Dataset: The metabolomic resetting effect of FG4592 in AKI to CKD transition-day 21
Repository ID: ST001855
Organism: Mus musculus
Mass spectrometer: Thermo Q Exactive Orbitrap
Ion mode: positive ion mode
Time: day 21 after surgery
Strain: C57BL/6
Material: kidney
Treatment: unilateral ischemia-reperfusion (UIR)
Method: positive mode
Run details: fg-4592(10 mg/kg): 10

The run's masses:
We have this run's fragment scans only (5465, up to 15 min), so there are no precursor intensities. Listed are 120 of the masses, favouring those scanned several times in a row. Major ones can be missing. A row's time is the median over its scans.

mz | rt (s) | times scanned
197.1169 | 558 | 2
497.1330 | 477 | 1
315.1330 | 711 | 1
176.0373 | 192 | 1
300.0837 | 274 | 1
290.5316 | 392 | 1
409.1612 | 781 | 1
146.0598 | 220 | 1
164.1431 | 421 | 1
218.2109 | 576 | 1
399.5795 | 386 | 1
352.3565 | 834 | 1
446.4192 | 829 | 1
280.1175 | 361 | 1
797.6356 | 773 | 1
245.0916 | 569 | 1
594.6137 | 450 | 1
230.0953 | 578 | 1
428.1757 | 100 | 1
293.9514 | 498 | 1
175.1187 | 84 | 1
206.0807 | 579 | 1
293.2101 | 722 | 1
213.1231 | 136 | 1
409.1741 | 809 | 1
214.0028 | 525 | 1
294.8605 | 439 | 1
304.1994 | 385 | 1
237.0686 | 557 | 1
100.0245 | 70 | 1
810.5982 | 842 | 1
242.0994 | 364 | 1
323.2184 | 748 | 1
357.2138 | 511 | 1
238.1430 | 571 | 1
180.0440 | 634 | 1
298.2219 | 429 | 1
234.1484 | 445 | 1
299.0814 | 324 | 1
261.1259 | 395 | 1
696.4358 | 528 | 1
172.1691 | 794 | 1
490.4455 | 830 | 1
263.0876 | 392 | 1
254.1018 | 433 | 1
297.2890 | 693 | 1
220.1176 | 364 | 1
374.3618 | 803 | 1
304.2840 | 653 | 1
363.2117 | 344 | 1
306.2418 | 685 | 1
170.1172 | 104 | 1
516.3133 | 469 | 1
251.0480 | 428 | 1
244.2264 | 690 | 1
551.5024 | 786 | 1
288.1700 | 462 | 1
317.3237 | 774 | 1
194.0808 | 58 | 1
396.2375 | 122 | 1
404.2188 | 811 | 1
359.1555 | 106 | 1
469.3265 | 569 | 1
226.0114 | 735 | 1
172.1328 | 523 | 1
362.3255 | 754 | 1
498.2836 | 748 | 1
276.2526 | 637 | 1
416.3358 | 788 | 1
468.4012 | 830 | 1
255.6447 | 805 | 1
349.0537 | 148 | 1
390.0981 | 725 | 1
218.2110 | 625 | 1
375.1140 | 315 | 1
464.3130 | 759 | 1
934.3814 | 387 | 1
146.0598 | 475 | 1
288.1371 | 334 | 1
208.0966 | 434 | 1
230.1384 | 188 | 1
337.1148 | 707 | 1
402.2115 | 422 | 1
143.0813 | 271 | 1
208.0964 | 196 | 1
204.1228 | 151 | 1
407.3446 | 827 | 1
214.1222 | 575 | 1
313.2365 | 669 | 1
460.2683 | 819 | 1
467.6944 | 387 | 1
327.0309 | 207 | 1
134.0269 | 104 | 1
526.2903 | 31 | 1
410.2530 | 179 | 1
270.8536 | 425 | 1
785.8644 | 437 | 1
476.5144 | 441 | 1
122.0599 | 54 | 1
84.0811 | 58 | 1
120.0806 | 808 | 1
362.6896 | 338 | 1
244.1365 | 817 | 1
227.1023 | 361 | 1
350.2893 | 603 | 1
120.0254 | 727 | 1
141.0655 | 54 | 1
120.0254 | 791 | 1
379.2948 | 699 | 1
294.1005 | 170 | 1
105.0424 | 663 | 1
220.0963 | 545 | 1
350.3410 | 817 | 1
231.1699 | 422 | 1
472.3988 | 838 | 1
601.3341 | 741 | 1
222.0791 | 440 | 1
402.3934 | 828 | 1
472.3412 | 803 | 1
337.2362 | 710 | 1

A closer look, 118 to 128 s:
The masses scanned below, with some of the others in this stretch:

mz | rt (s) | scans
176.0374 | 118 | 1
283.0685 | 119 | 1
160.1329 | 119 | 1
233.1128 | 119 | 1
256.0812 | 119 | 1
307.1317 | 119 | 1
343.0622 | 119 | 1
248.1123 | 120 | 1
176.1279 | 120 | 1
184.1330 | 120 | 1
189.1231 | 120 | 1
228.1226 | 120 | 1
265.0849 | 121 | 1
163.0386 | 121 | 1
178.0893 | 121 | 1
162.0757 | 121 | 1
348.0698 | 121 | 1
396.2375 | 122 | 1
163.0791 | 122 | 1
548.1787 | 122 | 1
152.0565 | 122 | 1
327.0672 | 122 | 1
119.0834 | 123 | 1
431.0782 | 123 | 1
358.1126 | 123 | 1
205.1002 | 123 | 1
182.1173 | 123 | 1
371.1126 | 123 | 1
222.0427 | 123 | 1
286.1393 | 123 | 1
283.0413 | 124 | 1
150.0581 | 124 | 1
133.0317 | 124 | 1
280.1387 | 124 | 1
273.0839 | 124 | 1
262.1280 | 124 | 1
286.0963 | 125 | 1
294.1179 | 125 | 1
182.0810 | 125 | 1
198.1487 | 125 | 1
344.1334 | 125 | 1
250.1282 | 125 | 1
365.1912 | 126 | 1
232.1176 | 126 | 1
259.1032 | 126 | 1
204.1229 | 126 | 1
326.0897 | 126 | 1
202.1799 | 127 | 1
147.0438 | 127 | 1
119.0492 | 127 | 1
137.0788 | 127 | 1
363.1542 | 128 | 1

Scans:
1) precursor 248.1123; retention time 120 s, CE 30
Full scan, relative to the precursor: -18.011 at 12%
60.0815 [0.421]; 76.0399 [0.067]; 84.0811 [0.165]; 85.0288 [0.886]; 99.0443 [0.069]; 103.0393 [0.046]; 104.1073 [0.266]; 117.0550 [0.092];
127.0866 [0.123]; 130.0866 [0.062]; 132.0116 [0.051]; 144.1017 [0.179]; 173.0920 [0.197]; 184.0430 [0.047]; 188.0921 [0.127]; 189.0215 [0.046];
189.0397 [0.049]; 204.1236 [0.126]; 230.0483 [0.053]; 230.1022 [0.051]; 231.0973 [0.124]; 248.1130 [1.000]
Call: Fragments are those of a acylcarnitine. Mass fits CAR 3:1;O2, C10H17NO6, as [M+H]+.
Assigned peaks: 60.0815: C3H10N+ | 76.0399: C2H6NO2+ | 84.0811: C5H10N+ | 85.0288: C4H5O2+ | 99.0443: C5H7O2+ | 103.0393: C4H7O3+ | 104.1073: C5H14NO+ | 117.0550: C5H9O3+ | 130.0866: C6H12NO2+ | 144.1017: C7H14NO2+ | 188.0921: C8H14NO4+ (C2H4O2 lost) | 189.0397: C7H9O6+ (C3H9N lost) | 204.1236: C9H18NO4+ (CO2 lost) | 230.1022: C10H16NO5+ (H2O lost) | 248.1130: C10H18NO6+ precursor

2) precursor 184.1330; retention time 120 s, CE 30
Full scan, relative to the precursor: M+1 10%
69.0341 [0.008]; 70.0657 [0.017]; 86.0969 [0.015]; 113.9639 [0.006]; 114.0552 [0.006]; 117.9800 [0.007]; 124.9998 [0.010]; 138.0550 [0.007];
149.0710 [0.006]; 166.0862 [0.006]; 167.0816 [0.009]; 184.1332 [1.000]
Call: Ion formula C10H18NO2+; adduct and structure open.

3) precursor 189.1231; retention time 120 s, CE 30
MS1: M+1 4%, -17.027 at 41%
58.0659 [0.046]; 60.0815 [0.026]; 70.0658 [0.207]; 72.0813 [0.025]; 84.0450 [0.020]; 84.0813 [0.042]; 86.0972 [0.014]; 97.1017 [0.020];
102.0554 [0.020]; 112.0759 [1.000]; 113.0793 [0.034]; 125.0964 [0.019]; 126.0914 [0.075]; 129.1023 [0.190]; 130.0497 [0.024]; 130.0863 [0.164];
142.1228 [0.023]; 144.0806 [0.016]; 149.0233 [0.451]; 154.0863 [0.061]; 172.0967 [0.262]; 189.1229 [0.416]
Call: Likely formula C8H16N2O3 ([M+H]+, ion C8H17N2O3+).
Assigned peaks: 58.0659: C3H8N+ | 70.0658: C4H8N+ | 84.0813: C5H10N+ | 112.0759: C6H10NO+ (C2H7NO2 lost) | 126.0914: C7H12NO+ (CH5NO2 lost) | 129.1023: C6H13N2O+ (C2H4O2 lost) | 130.0863: C6H12NO2+ (C2H5NO lost) | 154.0863: C8H12NO2+ (H2O + NH3 lost) | 172.0967: C8H14NO3+ (NH3 lost) | 189.1229: C8H17N2O3+ precursor
Ranked candidates for C8H16N2O3 [M+H]+: 0.30 CC(=O)NCCCC(N)CC(=O)O | 0.11 N-alpha-acetyllysine, CC(=O)NC(CCCCN)C(=O)O | 0.59 not listed

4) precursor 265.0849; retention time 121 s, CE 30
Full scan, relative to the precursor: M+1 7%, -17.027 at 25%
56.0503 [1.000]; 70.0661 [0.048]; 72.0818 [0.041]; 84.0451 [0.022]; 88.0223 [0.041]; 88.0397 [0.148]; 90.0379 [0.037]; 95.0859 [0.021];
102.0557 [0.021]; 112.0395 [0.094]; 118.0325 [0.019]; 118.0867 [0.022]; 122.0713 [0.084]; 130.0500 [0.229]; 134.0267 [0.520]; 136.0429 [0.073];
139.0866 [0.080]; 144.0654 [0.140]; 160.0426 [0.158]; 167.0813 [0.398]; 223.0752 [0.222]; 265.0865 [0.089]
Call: Likely formula C9H16N2O5S ([M+H]+, ion C9H17N2O5S+).
Assigned peaks: 56.0503: C3H6N+ | 70.0661: C4H8N+ | 72.0818: C4H10N+ | 88.0223: C3H6NS+ | 88.0397: C3H6NO2+ | 112.0395: C5H6NO2+ | 130.0500: C5H8NO3+ | 134.0267: C4H8NO2S+ | 136.0429: C4H10NO2S+ | 139.0866: C7H11N2O+ | 144.0654: C6H10NO3+ | 160.0426: C6H10NO2S+ | 167.0813: C8H11N2O2+ | 223.0752: C7H15N2O4S+ (C2H2O lost) | 265.0865: C9H17N2O5S+ precursor
Ranked candidates for C9H16N2O5S [M+H]+: 0.27 N-Acetylcystathionine, CC(=O)NC(CSCCC(N)C(=O)O)C(=O)O | 0.73 not listed

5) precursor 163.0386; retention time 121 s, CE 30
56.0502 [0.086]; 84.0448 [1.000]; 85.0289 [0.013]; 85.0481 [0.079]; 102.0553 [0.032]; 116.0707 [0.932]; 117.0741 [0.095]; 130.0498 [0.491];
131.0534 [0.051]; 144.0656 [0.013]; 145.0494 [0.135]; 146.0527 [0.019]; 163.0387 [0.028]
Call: Best ion formula, uncertain: C9H7O3+. This ion alone may not settle the call. Some main peaks are unassigned, so the spectrum may be mixed. The spectrum may be mixed.

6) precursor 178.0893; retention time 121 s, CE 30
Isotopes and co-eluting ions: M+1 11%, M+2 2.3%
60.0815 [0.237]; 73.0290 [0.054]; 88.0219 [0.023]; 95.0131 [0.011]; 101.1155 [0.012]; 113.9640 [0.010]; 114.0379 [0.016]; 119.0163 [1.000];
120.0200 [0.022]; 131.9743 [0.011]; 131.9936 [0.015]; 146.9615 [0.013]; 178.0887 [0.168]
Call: Ion formula C7H16NO2S+; adduct and structure open.
Assigned peaks: 60.0815: C3H10N+ | 73.0290: C3H5O2+ | 119.0163: C4H7O2S+ (C3H9N lost) | 178.0887: C7H16NO2S+ precursor
Ranked candidates for C7H16NO2S [M]+: 0.13 trimethyl(2-methylsulfanylcarbonyloxyethyl)azanium, CSC(=O)OCC[N+](C)(C)C | 0.04 trimethyl-[2-(2-sulfanylacetyl)oxyethyl]azanium, C[N+](C)(C)CCOC(=O)CS | 0.83 not listed

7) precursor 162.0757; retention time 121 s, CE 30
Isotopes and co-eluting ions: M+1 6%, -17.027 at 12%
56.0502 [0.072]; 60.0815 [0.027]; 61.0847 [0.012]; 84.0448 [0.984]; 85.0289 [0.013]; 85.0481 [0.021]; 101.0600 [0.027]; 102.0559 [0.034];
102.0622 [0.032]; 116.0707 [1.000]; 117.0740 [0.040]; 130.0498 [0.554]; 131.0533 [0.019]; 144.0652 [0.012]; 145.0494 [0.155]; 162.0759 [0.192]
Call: Putatively Glutamic acid gamma methyl ester (C6H11NO4, [M+H]+): COC(=O)CCC(N)C(=O)O.
Assigned peaks: 56.0502: C3H6N+ | 84.0448: C4H6NO+ (C2H6O3 lost) | 85.0289: C4H5O2+ (C2H7NO2 lost) | 102.0559: C4H8NO2+ (*CCC(N)C(=O)O) | 116.0707: C5H10NO2+ (CH2O2 lost) | 130.0498: C5H8NO3+ (CH4O lost) | 144.0652: C6H10NO3+ (H2O lost) | 145.0494: C6H9O4+ (NH3 lost) | 162.0759: C6H12NO4+ precursor

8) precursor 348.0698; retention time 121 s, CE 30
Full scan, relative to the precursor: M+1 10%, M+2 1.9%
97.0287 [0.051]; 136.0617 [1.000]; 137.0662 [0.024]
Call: [M+H]+ of C10H14N5O7P: adenosine 5'-monophosphate, Nc1ncnc2c1ncn2C1OC(COP(=O)(O)O)C(O)C1O, or an isomer much like it. Class: Purine nucleotides.
Assigned peaks: 97.0287: C5H5O2+ | 136.0617: C5H6N5+
Ranked candidates for C10H14N5O7P [M+H]+: 0.41 adenosine 5'-monophosphate, Nc1ncnc2c1ncn2C1OC(COP(=O)(O)O)C(O)C1O | 0.05 2'-Adenylic acid, Nc1ncnc2c1ncn2C1OC(CO)C(O)C1OP(=O)(O)O | 0.04 3'-AMP, Nc1ncnc2c1ncn2C1OC(CO)C(OP(=O)(O)O)C1O | 0.03 7-(5-O-phosphono-ribofuranosyl)-7H-purin-2-amine, N=c1nc2ncn(C3OC(COP(=O)(O)O)C(O)C3O)c2c[nH]1 | 0.47 not listed

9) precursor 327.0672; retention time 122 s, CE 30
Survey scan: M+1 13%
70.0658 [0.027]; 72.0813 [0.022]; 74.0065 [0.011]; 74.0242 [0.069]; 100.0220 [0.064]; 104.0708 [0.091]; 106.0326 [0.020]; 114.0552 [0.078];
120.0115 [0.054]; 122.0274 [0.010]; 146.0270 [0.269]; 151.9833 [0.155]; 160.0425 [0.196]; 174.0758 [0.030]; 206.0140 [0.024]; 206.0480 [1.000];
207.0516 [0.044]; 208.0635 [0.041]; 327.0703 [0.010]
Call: Best ion formula, uncertain: C10H19N2O6S2+.
Assigned peaks: 74.0242: C2H4NO2+ | 100.0220: C4H6NS+ | 104.0708: C4H10NO2+ | 114.0552: C5H8NO2+ | 120.0115: C3H6NO2S+ | 146.0270: C5H8NO2S+ | 151.9833: C3H6NO2S2+ | 160.0425: C6H10NO2S+ | 206.0480: C7H12NO4S+ | 208.0635: C7H14NO4S+ | 327.0703: C10H19N2O6S2+ precursor

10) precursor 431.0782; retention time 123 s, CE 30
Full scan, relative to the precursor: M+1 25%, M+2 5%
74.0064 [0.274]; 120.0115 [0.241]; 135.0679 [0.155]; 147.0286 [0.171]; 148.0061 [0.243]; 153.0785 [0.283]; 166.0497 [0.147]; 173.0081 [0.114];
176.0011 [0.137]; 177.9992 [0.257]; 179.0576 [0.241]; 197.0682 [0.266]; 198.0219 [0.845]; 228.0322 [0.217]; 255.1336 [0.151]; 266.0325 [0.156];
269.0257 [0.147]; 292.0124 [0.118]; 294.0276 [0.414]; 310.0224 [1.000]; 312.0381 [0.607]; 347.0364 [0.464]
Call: Mass differences fit C6H10O5 to 269.0257. Formula: undetermined. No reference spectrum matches.

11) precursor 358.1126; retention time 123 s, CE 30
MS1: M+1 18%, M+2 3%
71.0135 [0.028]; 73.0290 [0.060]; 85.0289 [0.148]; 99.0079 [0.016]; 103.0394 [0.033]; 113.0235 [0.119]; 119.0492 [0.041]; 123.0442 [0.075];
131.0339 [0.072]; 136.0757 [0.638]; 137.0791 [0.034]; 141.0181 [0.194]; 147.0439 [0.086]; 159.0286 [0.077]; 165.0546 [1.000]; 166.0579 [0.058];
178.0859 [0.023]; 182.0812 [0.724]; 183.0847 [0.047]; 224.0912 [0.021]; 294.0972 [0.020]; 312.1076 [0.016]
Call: Ion formula C15H20NO9+; adduct and structure open. Class: Carboxylic acids and derivatives.
Assigned peaks: 73.0290: C3H5O2+ | 85.0289: C4H5O2+ | 113.0235: C5H5O3+ | 119.0492: C8H7O+ | 123.0442: C7H7O2+ | 131.0339: C5H7O4+ | 136.0757: C8H10NO+ | 141.0181: C6H5O4+ | 147.0439: C9H7O2+ | 159.0286: C6H7O5+ | 165.0546: C9H9O3+ | 182.0812: C9H12NO3+

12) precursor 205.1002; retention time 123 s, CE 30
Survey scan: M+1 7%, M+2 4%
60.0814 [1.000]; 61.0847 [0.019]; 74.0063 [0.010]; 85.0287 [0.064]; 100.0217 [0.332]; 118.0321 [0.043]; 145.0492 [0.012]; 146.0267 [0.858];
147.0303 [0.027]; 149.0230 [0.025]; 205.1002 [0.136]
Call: Best ion formula, uncertain: C8H17N2O2S+. Class: Carboxylic acids and derivatives.
Assigned peaks: 60.0814: C3H10N+ | 85.0287: C4H5O2+ | 100.0217: C4H6NS+ | 118.0321: C4H8NOS+ (C4H9NO lost) | 146.0267: C5H8NO2S+ (C3H9N lost) | 205.1002: C8H17N2O2S+ precursor
Ranked candidates for C8H17N2O2S [M]+: 0.17 C[N+](C)(C)CC1NC(C(=O)O)CS1 (in silico) | 0.83 not listed

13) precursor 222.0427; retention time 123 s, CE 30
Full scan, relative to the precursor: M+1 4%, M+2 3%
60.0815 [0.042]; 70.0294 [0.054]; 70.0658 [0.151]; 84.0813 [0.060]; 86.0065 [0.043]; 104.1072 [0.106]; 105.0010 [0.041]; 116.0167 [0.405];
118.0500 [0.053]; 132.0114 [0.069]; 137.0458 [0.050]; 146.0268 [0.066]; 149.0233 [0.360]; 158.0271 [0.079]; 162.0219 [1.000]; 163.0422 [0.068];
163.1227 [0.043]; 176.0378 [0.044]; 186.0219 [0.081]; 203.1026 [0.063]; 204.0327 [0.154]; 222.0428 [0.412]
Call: Likely formula C7H11NO5S ([M+H]+, ion C7H12NO5S+). Class: Carboxylic acids and derivatives.
Assigned peaks: 60.0815: C3H10N+ | 70.0294: C3H4NO+ | 70.0658: C4H8N+ | 84.0813: C5H10N+ | 86.0065: C3H4NS+ | 105.0010: C3H5O2S+ | 116.0167: C4H6NOS+ | 118.0500: C4H8NO3+ | 132.0114: C4H6NO2S+ (C3H6O3 lost) | 146.0268: C5H8NO2S+ (C2H4O3 lost) | 158.0271: C6H8NO2S+ (CH2O2 + H2O lost) | 162.0219: C5H8NO3S+ (C2H4O2 lost) | 163.0422: C6H11O3S+ (CHNO2 lost) | 176.0378: C6H10NO3S+ (CH2O2 lost) | 186.0219: C7H8NO3S+ (2 H2O lost) | 204.0327: C7H10NO4S+ (H2O lost) | 222.0428: C7H12NO5S+ precursor

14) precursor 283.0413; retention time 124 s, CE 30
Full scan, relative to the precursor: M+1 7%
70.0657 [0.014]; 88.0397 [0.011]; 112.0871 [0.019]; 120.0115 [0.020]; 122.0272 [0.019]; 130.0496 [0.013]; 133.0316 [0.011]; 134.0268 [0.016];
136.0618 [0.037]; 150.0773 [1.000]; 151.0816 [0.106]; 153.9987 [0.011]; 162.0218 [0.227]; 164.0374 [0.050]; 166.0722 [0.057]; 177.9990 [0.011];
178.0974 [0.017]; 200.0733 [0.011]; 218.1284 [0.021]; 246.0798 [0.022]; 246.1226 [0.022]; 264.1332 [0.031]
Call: Likely formula C8H14N2O5S2 ([M+H]+, ion C8H15N2O5S2+).

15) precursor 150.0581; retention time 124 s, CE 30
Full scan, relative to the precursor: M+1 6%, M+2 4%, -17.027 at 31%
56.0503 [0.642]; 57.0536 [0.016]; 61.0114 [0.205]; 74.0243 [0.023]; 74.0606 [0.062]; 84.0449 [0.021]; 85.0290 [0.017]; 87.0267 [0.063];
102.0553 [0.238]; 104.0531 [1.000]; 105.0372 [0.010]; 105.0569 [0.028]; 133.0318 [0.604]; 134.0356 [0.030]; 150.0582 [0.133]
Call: Neutral formula C5H11NO2S ([M+H]+); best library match Methionine, SMILES CSCCC(N)C(=O)O.
Assigned peaks: 56.0503: C3H6N+ (C2H6O2S lost) | 61.0114: C2H5S+ (C3H7NO2 lost) | 74.0243: C2H4NO2+ (C3H8S lost) | 74.0606: C3H8NO+ (C2H4OS lost) | 84.0449: C4H6NO+ | 85.0290: C4H5O2+ | 87.0267: C4H7S+ (CH5NO2 lost) | 102.0553: C4H8NO2+ (CH4S lost) | 104.0531: C4H10NS+ (CH2O2 lost) | 105.0372: C4H9OS+ (CH3NO lost) | 133.0318: C5H9O2S+ (NH3 lost) | 150.0582: C5H12NO2S+ precursor

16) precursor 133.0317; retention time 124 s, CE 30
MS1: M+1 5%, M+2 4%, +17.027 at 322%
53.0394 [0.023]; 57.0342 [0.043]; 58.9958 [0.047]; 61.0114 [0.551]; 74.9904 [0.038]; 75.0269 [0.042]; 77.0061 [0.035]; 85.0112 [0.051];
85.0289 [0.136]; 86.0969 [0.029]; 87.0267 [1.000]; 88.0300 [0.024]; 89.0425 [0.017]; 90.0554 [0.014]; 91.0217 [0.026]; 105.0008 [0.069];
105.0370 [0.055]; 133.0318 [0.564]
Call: Likely formula C5H8O2S ([M+H]+, ion C5H9O2S+). Class: Lactones.
Assigned peaks: 57.0342: C3H5O+ (C2H4OS lost) | 58.9958: C2H3S+ (C3H6O2 lost) | 61.0114: C2H5S+ (C3H4O2 lost) | 75.0269: C3H7S+ (C2H2O2 lost) | 85.0112: C4H5S+ (CH4O2 lost) | 85.0289: C4H5O2+ (CH4S lost) | 87.0267: C4H7S+ (CH2O2 lost) | 105.0008: C3H5O2S+ (C2H4 lost) | 105.0370: C4H9OS+ (CO lost) | 133.0318: C5H9O2S+ precursor
Ranked candidates for C5H8O2S [M+H]+: 0.42 3-methylsulfanyloxolan-2-one, CSC1CCOC1=O | 0.58 not listed

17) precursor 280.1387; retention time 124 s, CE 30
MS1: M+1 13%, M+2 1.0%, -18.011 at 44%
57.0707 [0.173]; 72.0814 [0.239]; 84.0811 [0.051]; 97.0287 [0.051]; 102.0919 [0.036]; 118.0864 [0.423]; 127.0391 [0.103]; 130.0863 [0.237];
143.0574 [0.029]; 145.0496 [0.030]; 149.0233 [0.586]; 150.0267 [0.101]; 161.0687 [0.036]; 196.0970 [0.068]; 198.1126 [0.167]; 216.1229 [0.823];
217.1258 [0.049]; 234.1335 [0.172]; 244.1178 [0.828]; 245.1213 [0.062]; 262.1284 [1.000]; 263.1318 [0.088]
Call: Likely formula C11H21NO7 ([M+H]+, ion C11H22NO7+). Class: Carboxylic acids and derivatives.
Assigned peaks: 57.0707: C4H9+ | 72.0814: C4H10N+ | 84.0811: C5H10N+ | 97.0287: C5H5O2+ | 118.0864: C5H12NO2+ | 127.0391: C6H7O3+ | 130.0863: C6H12NO2+ | 149.0233: C8H5O3+ | 196.0970: C10H14NO3+ | 198.1126: C10H16NO3+ | 216.1229: C10H18NO4+ (CH2O2 + H2O lost) | 234.1335: C10H20NO5+ (CH2O2 lost) | 244.1178: C11H18NO5+ (2 H2O lost) | 262.1284: C11H20NO6+ (H2O lost)

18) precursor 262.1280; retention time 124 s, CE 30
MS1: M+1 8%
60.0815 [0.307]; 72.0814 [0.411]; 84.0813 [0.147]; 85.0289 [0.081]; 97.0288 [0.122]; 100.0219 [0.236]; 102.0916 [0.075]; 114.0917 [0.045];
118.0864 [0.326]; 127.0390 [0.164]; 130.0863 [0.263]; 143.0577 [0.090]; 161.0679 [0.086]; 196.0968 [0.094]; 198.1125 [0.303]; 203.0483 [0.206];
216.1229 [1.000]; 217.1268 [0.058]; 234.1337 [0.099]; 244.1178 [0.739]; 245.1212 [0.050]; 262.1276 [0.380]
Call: Comes out with scan 17, and together they fit one molecule, C11H21NO7, as [M+H]+ there and [M+H-H2O]+ here. That would make the ion C11H20NO6+.
Assigned peaks: 60.0815: C3H10N+ | 72.0814: C4H10N+ | 84.0813: C5H10N+ | 85.0289: C4H5O2+ | 97.0288: C5H5O2+ | 102.0916: C5H12NO+ | 114.0917: C6H12NO+ | 118.0864: C5H12NO2+ | 127.0390: C6H7O3+ | 130.0863: C6H12NO2+ | 196.0968: C10H14NO3+ | 198.1125: C10H16NO3+ (CH2O2 + H2O lost) | 216.1229: C10H18NO4+ (CH2O2 lost) | 234.1337: C10H20NO5+ (CO lost) | 244.1178: C11H18NO5+ (H2O lost) | 262.1276: C11H20NO6+ precursor

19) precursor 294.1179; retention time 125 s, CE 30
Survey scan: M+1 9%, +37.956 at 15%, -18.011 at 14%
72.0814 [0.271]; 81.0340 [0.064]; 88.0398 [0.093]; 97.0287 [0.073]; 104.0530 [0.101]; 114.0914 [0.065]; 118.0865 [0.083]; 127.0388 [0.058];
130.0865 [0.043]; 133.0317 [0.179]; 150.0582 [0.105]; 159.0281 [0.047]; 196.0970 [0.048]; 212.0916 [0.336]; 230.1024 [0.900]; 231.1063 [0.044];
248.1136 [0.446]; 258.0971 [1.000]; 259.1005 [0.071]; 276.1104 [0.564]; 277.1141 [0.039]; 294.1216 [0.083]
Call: Likely formula C11H19NO8 ([M+H]+, ion C11H20NO8+). Class: Carboxylic acids and derivatives.
Assigned peaks: 72.0814: C4H10N+ | 81.0340: C5H5O+ | 88.0398: C3H6NO2+ | 97.0287: C5H5O2+ | 114.0914: C6H12NO+ | 118.0865: C5H12NO2+ | 127.0388: C6H7O3+ | 130.0865: C6H12NO2+ | 159.0281: C6H7O5+ | 196.0970: C10H14NO3+ | 212.0916: C10H14NO4+ | 230.1024: C10H16NO5+ (CH2O2 + H2O lost) | 248.1136: C10H18NO6+ (CH2O2 lost) | 258.0971: C11H16NO6+ (2 H2O lost) | 294.1216: C11H20NO8+ precursor
Ranked candidates for C11H19NO8 [M+H]+: 0.22 CC(C)C(NC(=O)C1OC(O)C(O)C(O)C1O)C(=O)O (in silico) | 0.78 not listed

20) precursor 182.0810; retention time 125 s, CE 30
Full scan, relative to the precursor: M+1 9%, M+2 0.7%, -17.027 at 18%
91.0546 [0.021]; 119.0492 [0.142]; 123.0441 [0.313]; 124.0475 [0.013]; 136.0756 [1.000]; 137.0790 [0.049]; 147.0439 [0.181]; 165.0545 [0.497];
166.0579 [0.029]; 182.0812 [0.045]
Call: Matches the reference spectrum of Tyrosine. Formula C9H11NO3, ion [M+H]+, structure NC(Cc1ccc(O)cc1)C(=O)O. Belongs to Organic acids and derivatives / Carboxylic acids and derivatives.
Assigned peaks: 91.0546: C7H7+ (C2H5NO3 lost) | 119.0492: C8H7O+ (CH5NO2 lost) | 123.0441: C7H7O2+ (C2H5NO lost) | 136.0756: C8H10NO+ (CH2O2 lost) | 147.0439: C9H7O2+ (H2O + NH3 lost) | 165.0545: C9H9O3+ (NH3 lost) | 182.0812: C9H12NO3+ precursor

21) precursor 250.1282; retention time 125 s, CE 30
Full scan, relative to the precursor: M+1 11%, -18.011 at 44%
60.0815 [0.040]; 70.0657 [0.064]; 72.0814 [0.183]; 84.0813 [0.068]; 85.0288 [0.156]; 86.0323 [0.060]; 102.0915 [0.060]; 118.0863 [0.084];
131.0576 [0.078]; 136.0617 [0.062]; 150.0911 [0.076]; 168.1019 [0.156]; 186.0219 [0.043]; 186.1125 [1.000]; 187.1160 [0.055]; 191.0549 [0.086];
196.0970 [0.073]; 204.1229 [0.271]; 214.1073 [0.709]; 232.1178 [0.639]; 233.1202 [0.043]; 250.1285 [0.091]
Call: Likely formula C10H19NO6 ([M+H]+, ion C10H20NO6+). Class: Carboxylic acids and derivatives.
Assigned peaks: 60.0815: C3H10N+ | 70.0657: C4H8N+ | 72.0814: C4H10N+ | 84.0813: C5H10N+ | 85.0288: C4H5O2+ | 102.0915: C5H12NO+ | 118.0863: C5H12NO2+ | 150.0911: C9H12NO+ | 168.1019: C9H14NO2+ | 186.1125: C9H16NO3+ (CH2O2 + H2O lost) | 191.0549: C7H11O6+ (C3H9N lost) | 196.0970: C10H14NO3+ (3 H2O lost) | 204.1229: C9H18NO4+ (CH2O2 lost) | 214.1073: C10H16NO4+ (2 H2O lost) | 232.1178: C10H18NO5+ (H2O lost) | 250.1285: C10H20NO6+ precursor
Ranked candidates for C10H19NO6 [M+H]+: 0.14 CC(C)C(NCC1(O)OCC(O)C1O)C(=O)O (in silico) | 0.13 CC(C)C(NCC(=O)C(O)C(O)CO)C(=O)O | 0.04 O=C(O)CCCCNCC1(O)OCC(O)C1O | 0.69 not listed

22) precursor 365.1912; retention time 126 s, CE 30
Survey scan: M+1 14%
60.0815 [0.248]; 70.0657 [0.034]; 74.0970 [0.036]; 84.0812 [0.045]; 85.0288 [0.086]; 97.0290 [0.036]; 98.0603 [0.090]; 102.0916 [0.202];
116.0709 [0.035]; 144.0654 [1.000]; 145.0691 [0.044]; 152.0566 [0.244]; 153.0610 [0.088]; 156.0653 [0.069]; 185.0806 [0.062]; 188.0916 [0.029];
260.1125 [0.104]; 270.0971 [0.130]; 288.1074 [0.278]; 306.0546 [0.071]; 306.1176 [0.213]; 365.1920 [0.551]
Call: Ranked ion formulas (unconfirmed): C15H29N2O8+, score 0.66. If right, neutral C15H28N2O8, [M+H]+. If C15H29N2O8+: assigned ions: 306.1176 C12H20NO8+, 288.1074 C12H18NO7+, 270.0971 C12H16NO6+, 260.1125 C11H18NO6+, 185.0806 C9H13O4+, 156.0653 C7H10NO3+, 144.0654 C6H10NO3+, 102.0916 C5H12NO+, 98.0603 C5H8NO+, 85.0288 C4H5O2+, 84.0812 C5H10N+, 60.0815 C3H10N+. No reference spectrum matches.

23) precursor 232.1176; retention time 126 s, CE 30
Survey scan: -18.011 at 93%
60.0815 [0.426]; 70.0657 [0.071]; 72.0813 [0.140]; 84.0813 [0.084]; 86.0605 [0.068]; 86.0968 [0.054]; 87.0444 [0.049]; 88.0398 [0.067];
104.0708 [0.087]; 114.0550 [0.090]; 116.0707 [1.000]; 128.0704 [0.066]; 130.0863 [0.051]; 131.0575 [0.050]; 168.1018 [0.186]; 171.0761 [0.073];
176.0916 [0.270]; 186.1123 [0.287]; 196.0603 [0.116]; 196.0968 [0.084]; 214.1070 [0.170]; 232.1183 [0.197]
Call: Comes out with scan 21, and together they fit one molecule, C10H19NO6, as [M+H]+ there and [M+H-H2O]+ here. So this ion is probably C10H18NO5+.
Assigned peaks: 60.0815: C3H10N+ | 70.0657: C4H8N+ | 72.0813: C4H10N+ | 84.0813: C5H10N+ | 86.0605: C4H8NO+ | 86.0968: C5H12N+ | 87.0444: C4H7O2+ | 88.0398: C3H6NO2+ | 104.0708: C4H10NO2+ | 114.0550: C5H8NO2+ | 116.0707: C5H10NO2+ | 128.0704: C6H10NO2+ | 130.0863: C6H12NO2+ | 168.1018: C9H14NO2+ (CH2O2 + H2O lost) | 176.0916: C7H14NO4+ (C3H4O lost) | 186.1123: C9H16NO3+ (CH2O2 lost) | 196.0968: C10H14NO3+ (2 H2O lost) | 214.1070: C10H16NO4+ (H2O lost) | 232.1183: C10H18NO5+ precursor

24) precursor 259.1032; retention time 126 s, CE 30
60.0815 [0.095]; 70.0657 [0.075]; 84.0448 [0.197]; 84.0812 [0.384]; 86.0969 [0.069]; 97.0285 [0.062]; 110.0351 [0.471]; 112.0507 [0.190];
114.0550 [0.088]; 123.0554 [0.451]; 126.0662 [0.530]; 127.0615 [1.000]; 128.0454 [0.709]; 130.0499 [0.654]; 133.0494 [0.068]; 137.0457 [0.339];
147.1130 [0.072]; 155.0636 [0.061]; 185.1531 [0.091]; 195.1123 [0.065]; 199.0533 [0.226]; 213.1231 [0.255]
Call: Tentatively Acadesine, NC(=O)c1ncn(C2OC(CO)C(O)C2O)c1N or a related isomer (C9H14N4O5, [M+H]+). The spectrum may be mixed.
Assigned peaks: 60.0815: C3H10N+ | 70.0657: C4H8N+ | 84.0448: C4H6NO+ | 84.0812: C5H10N+ | 86.0969: C5H12N+ | 97.0285: C5H5O2+ | 110.0351: C4H4N3O+ | 112.0507: C4H6N3O+ | 114.0550: C5H8NO2+ | 123.0554: C6H7N2O+ | 126.0662: C5H8N3O+ | 127.0615: C4H7N4O+ | 128.0454: C4H6N3O2+ | 130.0499: C5H8NO3+ | 133.0494: C5H9O4+ | 137.0457: C5H5N4O+ | 147.1130: C6H15N2O2+
Ranked candidates for C9H14N4O5 [M+H]+: 0.32 Acadesine, NC(=O)c1ncn(C2OC(CO)C(O)C2O)c1N | 0.68 not listed

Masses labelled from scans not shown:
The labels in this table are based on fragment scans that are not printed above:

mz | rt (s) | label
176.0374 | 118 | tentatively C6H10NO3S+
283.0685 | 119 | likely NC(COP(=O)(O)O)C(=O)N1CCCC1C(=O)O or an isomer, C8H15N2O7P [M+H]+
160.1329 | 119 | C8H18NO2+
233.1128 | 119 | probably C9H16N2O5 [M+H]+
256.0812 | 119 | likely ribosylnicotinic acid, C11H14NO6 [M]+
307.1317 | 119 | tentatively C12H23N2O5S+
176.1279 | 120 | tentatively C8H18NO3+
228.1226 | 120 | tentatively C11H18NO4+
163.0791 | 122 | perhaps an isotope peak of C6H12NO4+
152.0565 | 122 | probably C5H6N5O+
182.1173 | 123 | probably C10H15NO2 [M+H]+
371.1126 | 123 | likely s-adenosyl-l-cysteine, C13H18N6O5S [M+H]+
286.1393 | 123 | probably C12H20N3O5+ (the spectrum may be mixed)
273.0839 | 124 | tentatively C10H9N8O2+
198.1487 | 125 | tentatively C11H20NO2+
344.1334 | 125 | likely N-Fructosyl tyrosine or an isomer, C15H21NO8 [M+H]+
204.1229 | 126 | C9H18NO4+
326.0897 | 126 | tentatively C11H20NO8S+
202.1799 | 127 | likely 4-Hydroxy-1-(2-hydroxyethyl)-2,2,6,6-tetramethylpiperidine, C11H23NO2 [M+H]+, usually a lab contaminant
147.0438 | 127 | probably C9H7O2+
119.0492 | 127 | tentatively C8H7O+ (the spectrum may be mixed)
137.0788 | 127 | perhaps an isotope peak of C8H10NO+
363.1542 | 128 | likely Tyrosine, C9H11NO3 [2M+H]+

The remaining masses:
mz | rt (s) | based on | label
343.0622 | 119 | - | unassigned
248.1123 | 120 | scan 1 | CAR 3:1;O2, C10H17NO6 [M+H]+
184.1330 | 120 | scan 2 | probably C10H18NO2+
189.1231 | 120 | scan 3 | probably C8H16N2O3 [M+H]+
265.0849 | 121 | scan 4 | probably C9H16N2O5S [M+H]+
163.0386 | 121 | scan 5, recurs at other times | tentatively C9H7O3+ (the spectrum may be mixed) (perhaps background, or a peak's tail)
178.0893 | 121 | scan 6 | C7H16NO2S+
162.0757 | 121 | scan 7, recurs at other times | putatively Glutamic acid gamma methyl ester, C6H11NO4 [M+H]+ (perhaps background, or a peak's tail)
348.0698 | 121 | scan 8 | adenosine 5'-monophosphate or an isomer, C10H14N5O7P [M+H]+
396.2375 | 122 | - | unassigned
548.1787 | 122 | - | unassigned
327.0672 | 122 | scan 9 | tentatively C10H19N2O6S2+
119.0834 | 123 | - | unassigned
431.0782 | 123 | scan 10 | unassigned
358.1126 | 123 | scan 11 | C15H20NO9+
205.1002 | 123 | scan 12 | tentatively C8H17N2O2S+
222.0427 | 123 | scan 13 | probably C7H11NO5S [M+H]+
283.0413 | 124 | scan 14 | probably C8H14N2O5S2 [M+H]+
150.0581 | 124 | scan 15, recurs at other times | putatively Methionine, C5H11NO2S [M+H]+ (perhaps background, or a peak's tail)
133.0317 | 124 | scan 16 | probably C5H8O2S [M+H]+
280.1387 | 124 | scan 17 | probably C11H21NO7 [M+H]+
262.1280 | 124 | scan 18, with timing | probably [M+H-H2O]+ of the molecule that gives 280.1387 (C11H21NO7)
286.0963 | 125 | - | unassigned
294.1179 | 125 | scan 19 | probably C11H19NO8 [M+H]+
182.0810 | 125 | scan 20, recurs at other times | putatively Tyrosine, C9H11NO3 [M+H]+ (perhaps background, or a peak's tail)
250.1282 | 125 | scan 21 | probably C10H19NO6 [M+H]+
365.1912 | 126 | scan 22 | unassigned
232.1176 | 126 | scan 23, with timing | probably [M+H-H2O]+ of the molecule that gives 250.1282 (C10H19NO6)
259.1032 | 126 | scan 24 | tentatively Acadesine or an isomer, C9H14N4O5 [M+H]+ (the spectrum may be mixed)

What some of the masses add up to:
- At 124 s, 2 masses probably come from one molecule, C11H21NO7: 280.1387 [M+H]+ and 262.1280 [M+H-H2O]+.
- At 125 s, 2 masses probably come from one molecule, C10H19NO6: 250.1282 [M+H]+ and 232.1176 [M+H-H2O]+.